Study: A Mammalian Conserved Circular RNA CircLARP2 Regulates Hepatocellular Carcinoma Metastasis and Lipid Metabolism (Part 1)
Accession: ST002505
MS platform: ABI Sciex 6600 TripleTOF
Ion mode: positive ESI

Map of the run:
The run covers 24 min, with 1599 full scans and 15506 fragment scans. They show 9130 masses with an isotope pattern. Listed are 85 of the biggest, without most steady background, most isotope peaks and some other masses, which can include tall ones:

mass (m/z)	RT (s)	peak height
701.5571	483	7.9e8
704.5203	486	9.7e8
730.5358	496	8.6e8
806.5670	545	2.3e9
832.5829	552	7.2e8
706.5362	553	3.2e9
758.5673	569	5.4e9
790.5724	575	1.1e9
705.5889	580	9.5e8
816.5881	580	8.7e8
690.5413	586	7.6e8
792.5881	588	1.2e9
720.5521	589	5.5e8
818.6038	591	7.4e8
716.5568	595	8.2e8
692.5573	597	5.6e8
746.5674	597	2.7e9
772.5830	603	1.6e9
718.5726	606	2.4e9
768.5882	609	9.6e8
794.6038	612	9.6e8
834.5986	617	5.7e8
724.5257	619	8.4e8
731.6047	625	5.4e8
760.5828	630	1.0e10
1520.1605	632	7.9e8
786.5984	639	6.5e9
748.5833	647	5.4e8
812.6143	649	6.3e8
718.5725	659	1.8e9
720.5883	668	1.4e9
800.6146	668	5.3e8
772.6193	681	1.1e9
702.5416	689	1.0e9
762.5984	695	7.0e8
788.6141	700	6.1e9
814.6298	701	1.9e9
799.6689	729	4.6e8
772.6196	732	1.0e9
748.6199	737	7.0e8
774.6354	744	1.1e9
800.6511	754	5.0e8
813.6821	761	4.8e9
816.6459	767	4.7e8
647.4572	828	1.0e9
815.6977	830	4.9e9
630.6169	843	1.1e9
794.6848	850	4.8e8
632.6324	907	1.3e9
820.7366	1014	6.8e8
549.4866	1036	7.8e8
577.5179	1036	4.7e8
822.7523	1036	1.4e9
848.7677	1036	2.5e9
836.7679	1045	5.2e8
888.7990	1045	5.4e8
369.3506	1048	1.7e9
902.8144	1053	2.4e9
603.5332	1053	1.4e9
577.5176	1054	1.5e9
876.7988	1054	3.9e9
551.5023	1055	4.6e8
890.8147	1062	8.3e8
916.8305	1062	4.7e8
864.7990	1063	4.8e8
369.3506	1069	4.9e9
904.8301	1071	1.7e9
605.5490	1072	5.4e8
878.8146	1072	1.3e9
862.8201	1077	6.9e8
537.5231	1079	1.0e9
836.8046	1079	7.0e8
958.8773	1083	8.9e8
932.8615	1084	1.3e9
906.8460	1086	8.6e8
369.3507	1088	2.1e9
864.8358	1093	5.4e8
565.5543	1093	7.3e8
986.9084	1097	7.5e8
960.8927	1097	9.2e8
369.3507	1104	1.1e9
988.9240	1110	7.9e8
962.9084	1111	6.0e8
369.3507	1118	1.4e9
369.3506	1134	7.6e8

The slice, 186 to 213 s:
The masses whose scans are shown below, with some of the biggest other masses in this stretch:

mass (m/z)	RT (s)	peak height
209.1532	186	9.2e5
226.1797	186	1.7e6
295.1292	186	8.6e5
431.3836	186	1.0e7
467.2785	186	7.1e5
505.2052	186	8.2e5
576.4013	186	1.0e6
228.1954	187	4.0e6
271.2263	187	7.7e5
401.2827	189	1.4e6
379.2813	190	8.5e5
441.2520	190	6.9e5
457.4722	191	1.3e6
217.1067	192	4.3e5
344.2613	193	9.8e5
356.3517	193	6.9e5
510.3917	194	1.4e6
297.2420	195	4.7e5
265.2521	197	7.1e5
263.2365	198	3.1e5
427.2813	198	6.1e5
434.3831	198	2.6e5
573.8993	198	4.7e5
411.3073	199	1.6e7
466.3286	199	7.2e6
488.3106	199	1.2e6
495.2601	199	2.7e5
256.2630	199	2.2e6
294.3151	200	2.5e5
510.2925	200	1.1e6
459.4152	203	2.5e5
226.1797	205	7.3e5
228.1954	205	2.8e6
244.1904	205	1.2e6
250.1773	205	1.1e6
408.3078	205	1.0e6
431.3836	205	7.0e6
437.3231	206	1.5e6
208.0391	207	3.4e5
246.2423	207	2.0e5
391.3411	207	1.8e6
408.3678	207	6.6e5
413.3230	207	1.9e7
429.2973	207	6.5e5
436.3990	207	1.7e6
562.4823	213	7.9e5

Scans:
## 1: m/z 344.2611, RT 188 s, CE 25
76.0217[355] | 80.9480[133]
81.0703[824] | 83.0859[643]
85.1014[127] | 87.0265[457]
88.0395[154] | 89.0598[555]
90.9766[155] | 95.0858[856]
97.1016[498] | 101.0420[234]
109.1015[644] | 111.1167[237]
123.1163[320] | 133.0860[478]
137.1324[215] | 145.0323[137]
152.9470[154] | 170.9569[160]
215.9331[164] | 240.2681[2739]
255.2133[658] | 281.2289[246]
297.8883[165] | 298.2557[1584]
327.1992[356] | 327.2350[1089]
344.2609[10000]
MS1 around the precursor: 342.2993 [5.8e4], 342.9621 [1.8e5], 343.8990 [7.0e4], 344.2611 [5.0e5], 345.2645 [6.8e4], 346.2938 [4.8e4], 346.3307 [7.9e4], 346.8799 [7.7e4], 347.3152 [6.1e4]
C19H38NO2S+; most likely C19H37NO2S as [M+H]+. No structure assigned. Confidence 0.90. Likely class: Carboxylic acids and derivatives.
Candidates for C19H37NO2S [M+H]+, with the chance of each: 22% CCCCCCCCCCCCCCCC1NC(C(=O)O)CS1 (in silico); 78% something else
Peaks: m/z 76.0217 C2H6NS+; m/z 81.0703 C6H9+; m/z 83.0859 C6H11+; m/z 85.1014 C6H13+; m/z 87.0265 C4H7S+; m/z 88.0395 C3H6NO2+; m/z 95.0858 C7H11+; m/z 97.1016 C7H13+; m/z 101.0420 C5H9S+; m/z 109.1015 C8H13+; m/z 111.1167 C8H15+; m/z 123.1163 C9H15+; m/z 137.1324 C10H17+; m/z 145.0323 C6H9O2S+; m/z 240.2681 C16H34N+; m/z 255.2133 C16H31S+ (C3H7NO2 lost); m/z 298.2557 C18H36NS+ (CH2O2 lost); m/z 327.2350 C19H35O2S+ (NH3 lost); m/z 344.2609 C19H38NO2S+ (precursor)

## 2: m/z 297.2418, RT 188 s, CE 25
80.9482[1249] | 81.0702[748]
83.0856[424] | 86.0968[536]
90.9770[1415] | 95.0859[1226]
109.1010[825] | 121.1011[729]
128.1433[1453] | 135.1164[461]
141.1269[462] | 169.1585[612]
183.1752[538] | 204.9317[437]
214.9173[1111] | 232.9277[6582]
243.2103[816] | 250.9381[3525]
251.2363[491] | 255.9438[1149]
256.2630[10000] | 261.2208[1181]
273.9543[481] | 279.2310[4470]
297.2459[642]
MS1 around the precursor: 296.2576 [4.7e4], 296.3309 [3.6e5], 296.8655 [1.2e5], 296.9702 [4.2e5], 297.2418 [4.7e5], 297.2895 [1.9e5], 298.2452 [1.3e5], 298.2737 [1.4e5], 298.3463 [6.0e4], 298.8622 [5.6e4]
Composition C18H33O3+; not identified further. Some main peaks are unassigned, so the spectrum may be mixed. The spectrum may be mixed.

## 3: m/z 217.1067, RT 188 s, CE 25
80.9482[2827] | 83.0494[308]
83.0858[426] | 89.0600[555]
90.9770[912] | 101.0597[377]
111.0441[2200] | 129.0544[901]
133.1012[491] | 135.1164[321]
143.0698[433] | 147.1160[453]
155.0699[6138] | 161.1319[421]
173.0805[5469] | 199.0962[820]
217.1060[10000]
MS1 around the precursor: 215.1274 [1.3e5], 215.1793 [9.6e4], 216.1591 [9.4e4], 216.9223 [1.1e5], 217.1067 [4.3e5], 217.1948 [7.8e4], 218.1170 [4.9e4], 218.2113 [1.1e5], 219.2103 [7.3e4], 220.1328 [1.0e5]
C10H17O5+; most likely C10H16O5 as [M+H]+. No structure assigned. Confidence 0.80.
Candidates, with the chance of each: 29% Lactone G (AA-DEG), O=C1CCCCC(=O)OCCOCCO1 as [M+H]+; 5% bis(2-hydroxyethyl) hexanedioate, O=C(CCCCC(=O)OCCO)OCCO as [M+H-H2O]+; 66% something else
Peaks: m/z 83.0494 C5H7O+; m/z 83.0858 C6H11+; m/z 89.0600 C4H9O2+; m/z 101.0597 C5H9O2+; m/z 111.0441 C6H7O2+; m/z 129.0544 C6H9O3+ (C4H8O2 lost); m/z 143.0698 C7H11O3+ (C3H6O2 lost); m/z 155.0699 C8H11O3+ (C2H6O2 lost); m/z 173.0805 C8H13O4+ (C2H4O lost); m/z 199.0962 C10H15O4+ (H2O lost); m/z 217.1060 C10H17O5+ (precursor)

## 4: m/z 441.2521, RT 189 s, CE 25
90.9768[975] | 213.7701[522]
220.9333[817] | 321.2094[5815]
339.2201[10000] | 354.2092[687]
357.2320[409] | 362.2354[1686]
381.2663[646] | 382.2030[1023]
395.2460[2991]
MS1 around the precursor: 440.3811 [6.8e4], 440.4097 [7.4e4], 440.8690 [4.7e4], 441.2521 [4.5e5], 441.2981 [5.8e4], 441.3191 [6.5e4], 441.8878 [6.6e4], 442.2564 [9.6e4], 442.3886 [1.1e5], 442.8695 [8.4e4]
Tentative formulas, best first: C29H33N2O2+, score 0.38.

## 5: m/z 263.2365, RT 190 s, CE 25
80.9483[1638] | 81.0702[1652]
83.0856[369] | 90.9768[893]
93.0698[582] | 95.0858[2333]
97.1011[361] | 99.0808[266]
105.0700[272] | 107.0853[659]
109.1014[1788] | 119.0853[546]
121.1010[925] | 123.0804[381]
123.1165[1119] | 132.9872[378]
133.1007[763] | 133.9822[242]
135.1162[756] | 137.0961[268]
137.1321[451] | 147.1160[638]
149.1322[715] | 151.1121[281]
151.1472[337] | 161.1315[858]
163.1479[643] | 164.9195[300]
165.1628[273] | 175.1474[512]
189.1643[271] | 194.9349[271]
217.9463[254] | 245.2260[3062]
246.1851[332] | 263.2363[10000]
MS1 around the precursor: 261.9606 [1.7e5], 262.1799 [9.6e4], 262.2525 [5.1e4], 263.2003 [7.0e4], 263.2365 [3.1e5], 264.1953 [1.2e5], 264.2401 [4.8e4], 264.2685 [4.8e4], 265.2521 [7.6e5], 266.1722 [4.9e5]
Tentatively the lipid FA 18:2 (C18H32O2, [M+H-H2O]+). Confidence 0.68.
Peaks: m/z 81.0702 C6H9+; m/z 83.0856 C6H11+; m/z 93.0698 C7H9+; m/z 95.0858 C7H11+; m/z 97.1011 C7H13+; m/z 99.0808 C6H11O+; m/z 105.0700 C8H9+; m/z 107.0853 C8H11+; m/z 109.1014 C8H13+; m/z 119.0853 C9H11+; m/z 121.1010 C9H13+; m/z 123.0804 C8H11O+; m/z 123.1165 C9H15+; m/z 133.1007 C10H13+; m/z 135.1162 C10H15+; m/z 137.0961 C9H13O+; m/z 137.1321 C10H17+; m/z 147.1160 C11H15+; m/z 149.1322 C11H17+; m/z 151.1121 C10H15O+; m/z 163.1479 C12H19+; m/z 175.1474 C13H19+ (C5H12O lost); m/z 189.1643 C14H21+ (C4H10O lost); m/z 245.2260 C18H29+ (H2O lost); m/z 263.2363 C18H31O+ (precursor)

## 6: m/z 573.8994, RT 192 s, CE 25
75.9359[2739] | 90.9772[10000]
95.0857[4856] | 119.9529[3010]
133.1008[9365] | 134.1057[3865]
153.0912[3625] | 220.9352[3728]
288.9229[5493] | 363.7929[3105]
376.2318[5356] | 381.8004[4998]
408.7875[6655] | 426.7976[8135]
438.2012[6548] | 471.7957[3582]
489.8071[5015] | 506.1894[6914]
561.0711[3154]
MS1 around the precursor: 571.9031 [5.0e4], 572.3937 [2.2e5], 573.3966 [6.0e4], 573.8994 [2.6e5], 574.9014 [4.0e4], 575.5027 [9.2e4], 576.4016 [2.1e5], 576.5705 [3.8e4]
Reads as inorganic or metal-containing ion. Confidence 0.80.

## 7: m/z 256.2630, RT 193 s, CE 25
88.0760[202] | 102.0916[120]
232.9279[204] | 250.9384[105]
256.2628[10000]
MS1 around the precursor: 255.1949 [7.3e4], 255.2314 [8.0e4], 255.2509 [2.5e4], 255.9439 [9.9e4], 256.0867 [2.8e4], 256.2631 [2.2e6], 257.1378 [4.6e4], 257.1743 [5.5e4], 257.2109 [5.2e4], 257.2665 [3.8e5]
Composition C16H34NO+; not identified further. Confidence 1.00.
Candidates for C16H33NO [M+H]+, with the chance of each: 27% Palmitamide, CCCCCCCCCCCCCCCC(N)=O; 3% N-tetradecylacetamide, CCCCCCCCCCCCCCNC(C)=O; 3% 4-Dodecylmorpholine, CCCCCCCCCCCCN1CCOCC1; 67% something else
Peaks: m/z 88.0760 C4H10NO+; m/z 102.0916 C5H12NO+; m/z 256.2628 C16H34NO+ (precursor)

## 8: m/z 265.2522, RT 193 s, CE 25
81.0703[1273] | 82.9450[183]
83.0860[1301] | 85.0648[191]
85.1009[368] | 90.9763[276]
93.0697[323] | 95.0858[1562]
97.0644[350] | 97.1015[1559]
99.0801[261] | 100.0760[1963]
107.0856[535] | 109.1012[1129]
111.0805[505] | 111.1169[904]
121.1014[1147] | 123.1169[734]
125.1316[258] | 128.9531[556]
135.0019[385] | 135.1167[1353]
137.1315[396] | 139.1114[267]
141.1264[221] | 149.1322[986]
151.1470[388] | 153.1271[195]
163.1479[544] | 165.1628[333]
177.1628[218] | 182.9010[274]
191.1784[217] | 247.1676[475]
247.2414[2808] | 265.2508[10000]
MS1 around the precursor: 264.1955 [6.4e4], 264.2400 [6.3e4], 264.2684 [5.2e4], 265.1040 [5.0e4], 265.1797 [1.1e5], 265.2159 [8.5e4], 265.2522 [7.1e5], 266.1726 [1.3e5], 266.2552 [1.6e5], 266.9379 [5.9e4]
Precursor loses H2O to 247.2414. Fragments with one fitting formula: 163.1479 C12H19+, 153.1271 C10H17O+, 149.1322 C11H17+, 139.1114 C9H15O+, 135.1167 C10H15+, 123.1169 C9H15+, 121.1014 C9H13+, 111.1169 C8H15+, 111.0805 C7H11O+, 109.1012 C8H13+, 107.0856 C8H11+, 99.0801 C6H11O+, 97.1015 C7H13+, 97.0644 C6H9O+, 95.0858 C7H11+, 93.0697 C7H9+, 85.1009 C6H13+, 85.0648 C5H9O+, 83.0860 C6H11+, 81.0703 C6H9+.

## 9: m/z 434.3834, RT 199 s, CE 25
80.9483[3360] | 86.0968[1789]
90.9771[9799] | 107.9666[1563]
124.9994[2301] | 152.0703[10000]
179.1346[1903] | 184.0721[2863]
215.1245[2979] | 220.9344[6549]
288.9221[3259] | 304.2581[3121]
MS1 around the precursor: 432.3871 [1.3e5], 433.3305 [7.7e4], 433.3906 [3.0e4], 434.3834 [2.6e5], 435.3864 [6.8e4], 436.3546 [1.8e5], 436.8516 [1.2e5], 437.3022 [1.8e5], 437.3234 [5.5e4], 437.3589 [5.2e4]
Fragments with one fitting formula: 152.0703 C8H10NO2+, 86.0968 C5H12N+.

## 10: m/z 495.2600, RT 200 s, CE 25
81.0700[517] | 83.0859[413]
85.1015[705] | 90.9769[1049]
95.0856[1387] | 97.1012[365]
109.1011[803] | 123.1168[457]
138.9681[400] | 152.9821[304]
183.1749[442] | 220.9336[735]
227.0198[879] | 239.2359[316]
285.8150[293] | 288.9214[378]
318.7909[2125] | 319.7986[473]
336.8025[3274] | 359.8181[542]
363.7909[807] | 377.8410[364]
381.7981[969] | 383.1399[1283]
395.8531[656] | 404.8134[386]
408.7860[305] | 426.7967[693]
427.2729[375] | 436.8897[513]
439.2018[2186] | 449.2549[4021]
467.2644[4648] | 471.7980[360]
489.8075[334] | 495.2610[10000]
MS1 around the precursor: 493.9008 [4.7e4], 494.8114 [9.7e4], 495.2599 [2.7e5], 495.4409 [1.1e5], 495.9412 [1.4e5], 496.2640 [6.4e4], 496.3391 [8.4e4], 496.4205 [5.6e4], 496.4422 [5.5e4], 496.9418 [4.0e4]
Precursor loses CH2O2 to 449.2549. Fragments with one fitting formula: 123.1168 C9H15+, 109.1011 C8H13+, 97.1012 C7H13+, 95.0856 C7H11+, 85.1015 C6H13+, 83.0859 C6H11+, 81.0700 C6H9+.

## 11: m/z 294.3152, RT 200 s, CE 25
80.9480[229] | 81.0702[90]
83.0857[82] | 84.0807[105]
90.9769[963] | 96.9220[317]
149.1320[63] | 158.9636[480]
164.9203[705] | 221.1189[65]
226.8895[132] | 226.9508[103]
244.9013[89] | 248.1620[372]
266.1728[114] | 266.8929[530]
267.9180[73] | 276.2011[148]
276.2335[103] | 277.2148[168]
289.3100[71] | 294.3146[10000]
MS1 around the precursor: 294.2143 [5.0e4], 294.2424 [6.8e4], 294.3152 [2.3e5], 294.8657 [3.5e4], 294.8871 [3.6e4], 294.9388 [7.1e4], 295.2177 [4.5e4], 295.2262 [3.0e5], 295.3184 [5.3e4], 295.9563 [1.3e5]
Fragments with one fitting formula: 84.0807 C5H10N+, 83.0857 C6H11+, 81.0702 C6H9+.

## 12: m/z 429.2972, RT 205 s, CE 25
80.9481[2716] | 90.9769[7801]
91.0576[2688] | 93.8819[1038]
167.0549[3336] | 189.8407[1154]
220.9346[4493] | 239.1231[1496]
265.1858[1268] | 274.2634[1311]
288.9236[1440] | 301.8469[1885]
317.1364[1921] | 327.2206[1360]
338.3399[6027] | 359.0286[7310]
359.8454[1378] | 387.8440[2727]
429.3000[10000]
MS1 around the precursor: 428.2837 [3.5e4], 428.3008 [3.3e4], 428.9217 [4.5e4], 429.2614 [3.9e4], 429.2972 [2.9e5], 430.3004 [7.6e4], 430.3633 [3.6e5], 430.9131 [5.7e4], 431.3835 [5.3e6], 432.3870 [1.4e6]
Best ion formula, uncertain: C22H46KO5+. This ion alone may not settle the call. Some main peaks are unassigned, so the spectrum may be mixed.

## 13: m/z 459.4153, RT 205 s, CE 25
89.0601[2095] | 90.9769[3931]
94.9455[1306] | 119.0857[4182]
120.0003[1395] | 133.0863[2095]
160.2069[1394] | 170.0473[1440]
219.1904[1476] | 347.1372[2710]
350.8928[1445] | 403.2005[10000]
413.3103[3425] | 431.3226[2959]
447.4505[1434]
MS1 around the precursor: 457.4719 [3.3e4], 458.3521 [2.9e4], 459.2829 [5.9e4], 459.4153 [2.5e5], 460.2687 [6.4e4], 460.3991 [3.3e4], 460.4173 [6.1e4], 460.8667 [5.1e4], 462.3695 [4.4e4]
Fragments with one fitting formula: 133.0863 C6H13O3+, 119.0857 C9H11+, 89.0601 C4H9O2+. Often a marker: 133.0863 (polyethylene glycol unit), 89.0601 (polyethylene glycol unit); isomers are possible.

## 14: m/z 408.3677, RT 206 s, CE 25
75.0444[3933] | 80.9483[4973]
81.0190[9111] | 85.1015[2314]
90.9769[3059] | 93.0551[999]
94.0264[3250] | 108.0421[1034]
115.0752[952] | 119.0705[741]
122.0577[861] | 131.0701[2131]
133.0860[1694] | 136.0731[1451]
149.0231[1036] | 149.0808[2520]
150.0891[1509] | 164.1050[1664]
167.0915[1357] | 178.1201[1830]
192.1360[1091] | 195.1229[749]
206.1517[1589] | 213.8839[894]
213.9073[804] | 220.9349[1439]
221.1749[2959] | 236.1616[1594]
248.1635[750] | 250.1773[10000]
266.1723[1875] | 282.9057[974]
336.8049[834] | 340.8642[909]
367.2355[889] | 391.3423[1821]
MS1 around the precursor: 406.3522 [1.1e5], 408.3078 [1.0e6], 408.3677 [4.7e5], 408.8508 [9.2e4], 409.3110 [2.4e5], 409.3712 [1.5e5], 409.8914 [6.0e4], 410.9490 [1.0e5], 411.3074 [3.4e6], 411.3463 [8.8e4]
Elutes with scan 12, and the two masses fit one molecule, C22H46O5, as [M+K]+ there and [M+NH4]+ here. So this ion is probably C22H50NO5+.
Candidates for C22H46O5 [M+NH4]+, with the chance of each: 41% 2-[2-[2-(2-tetradecoxyethoxy)ethoxy]ethoxy]ethanol, CCCCCCCCCCCCCCOCCOCCOCCOCCO; 59% something else
Peaks: m/z 75.0444 C3H7O2+; m/z 85.1015 C6H13+; m/z 93.0551 C3H9O3+; m/z 115.0752 C6H11O2+; m/z 119.0705 C5H11O3+; m/z 131.0701 C6H11O3+; m/z 149.0808 C6H13O4+; m/z 167.0915 C6H15O5+; m/z 195.1229 C8H19O5+; m/z 221.1749 C11H25O4+; m/z 391.3423 C22H47O5+ (NH3 lost)

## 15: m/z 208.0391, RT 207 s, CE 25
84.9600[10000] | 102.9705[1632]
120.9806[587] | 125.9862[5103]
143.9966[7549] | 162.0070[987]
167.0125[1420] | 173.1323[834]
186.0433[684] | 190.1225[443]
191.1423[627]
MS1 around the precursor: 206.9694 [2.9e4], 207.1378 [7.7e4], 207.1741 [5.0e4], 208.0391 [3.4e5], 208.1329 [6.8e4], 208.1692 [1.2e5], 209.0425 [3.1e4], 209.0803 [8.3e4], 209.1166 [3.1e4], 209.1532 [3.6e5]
Probably not a sample metabolite as such: calcium adduct ion, CaC7H10N3O2+. Confidence 0.80.

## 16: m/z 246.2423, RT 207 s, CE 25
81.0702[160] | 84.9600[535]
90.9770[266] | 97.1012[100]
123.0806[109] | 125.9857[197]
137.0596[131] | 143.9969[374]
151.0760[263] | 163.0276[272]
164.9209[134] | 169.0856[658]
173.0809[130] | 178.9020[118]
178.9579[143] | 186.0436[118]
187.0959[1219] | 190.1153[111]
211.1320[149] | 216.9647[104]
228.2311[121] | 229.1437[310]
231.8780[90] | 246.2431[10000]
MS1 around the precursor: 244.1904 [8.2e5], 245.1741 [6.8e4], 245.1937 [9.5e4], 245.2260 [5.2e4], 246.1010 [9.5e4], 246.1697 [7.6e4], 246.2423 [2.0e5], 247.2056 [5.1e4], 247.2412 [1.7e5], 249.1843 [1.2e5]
No confident match or formula.

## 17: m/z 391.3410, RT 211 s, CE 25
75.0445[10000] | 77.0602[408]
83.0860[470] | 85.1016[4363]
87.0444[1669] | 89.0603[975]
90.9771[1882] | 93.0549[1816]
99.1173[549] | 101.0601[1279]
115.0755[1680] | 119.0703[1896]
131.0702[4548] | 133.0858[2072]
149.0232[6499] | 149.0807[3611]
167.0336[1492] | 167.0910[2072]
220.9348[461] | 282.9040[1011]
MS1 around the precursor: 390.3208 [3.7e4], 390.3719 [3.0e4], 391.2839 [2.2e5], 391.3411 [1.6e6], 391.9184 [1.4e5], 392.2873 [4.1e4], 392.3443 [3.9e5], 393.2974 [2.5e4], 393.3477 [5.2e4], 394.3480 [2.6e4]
Comes out with scan 14, and together they fit one molecule, C22H46O5, as [M+NH4]+ there and [M+H]+ here. That would make the ion C22H47O5+.
Candidates for C22H46O5 [M+H]+, with the chance of each: 24% CC(C)CCCC(C)CCCC(C)CCCOCC(O)COCC(O)CO; 21% 3-(3-hexadecoxy-2-hydroxypropoxy)propane-1,2-diol, CCCCCCCCCCCCCCCCOCC(O)COCC(O)CO; 4% 3-(2-hexadecoxy-3-hydroxypropoxy)propane-1,2-diol, CCCCCCCCCCCCCCCCOC(CO)COCC(O)CO; 51% something else
Peaks: m/z 75.0445 C3H7O2+; m/z 77.0602 C3H9O2+; m/z 83.0860 C6H11+; m/z 85.1016 C6H13+; m/z 87.0444 C4H7O2+; m/z 93.0549 C3H9O3+; m/z 99.1173 C7H15+; m/z 101.0601 C5H9O2+; m/z 115.0755 C6H11O2+; m/z 119.0703 C5H11O3+; m/z 131.0702 C6H11O3+; m/z 149.0807 C6H13O4+; m/z 167.0910 C6H15O5+

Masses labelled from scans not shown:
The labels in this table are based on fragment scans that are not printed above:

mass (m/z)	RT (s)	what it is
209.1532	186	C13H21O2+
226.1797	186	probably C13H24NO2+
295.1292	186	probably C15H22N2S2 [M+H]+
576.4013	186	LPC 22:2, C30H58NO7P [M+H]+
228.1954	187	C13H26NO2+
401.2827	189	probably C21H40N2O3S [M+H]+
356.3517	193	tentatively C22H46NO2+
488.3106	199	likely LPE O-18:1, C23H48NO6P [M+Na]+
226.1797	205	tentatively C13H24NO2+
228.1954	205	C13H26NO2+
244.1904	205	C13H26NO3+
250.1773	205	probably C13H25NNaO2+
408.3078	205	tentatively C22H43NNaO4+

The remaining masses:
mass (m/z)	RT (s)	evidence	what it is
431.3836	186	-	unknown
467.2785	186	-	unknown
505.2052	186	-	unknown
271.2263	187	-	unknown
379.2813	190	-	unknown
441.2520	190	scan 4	unknown
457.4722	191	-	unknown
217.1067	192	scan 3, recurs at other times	probably C10H16O5 [M+H]+ (perhaps background, or a peak's tail)
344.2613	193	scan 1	probably C19H37NO2S [M+H]+
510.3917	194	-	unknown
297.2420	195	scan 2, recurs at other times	probably C18H33O3+ (the spectrum may be mixed) (perhaps background, or a peak's tail)
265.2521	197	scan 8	unknown
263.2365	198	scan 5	tentatively FA 18:2, C18H32O2 [M+H-H2O]+
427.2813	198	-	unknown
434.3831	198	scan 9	unknown
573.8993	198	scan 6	probably an inorganic or metal-containing ion
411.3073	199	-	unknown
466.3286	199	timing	probably [M+H]+ of the molecule that gives 488.3106 (likely LPE O-18:1)
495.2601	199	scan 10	unknown
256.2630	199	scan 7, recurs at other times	C16H34NO+ (perhaps background, or a peak's tail)
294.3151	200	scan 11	unknown
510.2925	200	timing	probably [M+2Na-H]+ of the molecule that gives 488.3106 (likely LPE O-18:1)
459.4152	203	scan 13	unknown
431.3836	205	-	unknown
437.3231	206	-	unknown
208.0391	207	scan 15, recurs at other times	probably a calcium adduct ion (perhaps background, or a peak's tail)
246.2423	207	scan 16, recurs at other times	unknown (perhaps background, or a peak's tail)
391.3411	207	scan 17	probably C22H46O5 [M+H]+
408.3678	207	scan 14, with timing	probably [M+NH4]+ of the molecule that gives 391.3411 (C22H46O5)
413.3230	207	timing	probably [M+Na]+ of the molecule that gives 391.3411 (C22H46O5)
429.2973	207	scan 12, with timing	probably [M+K]+ of the molecule that gives 391.3411 (C22H46O5)
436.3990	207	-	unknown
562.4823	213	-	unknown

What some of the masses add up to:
- At 199 s, 3 masses probably come from one molecule, likely LPE O-18:1 (C23H48NO6P): 488.3106 [M+Na]+, 466.3286 [M+H]+ and 510.2925 [M+2Na-H]+.
- At 207 s, 4 masses probably come from one molecule, C22H46O5: 391.3411 [M+H]+, 413.3230 [M+Na]+, 408.3678 [M+NH4]+ and 429.2973 [M+K]+.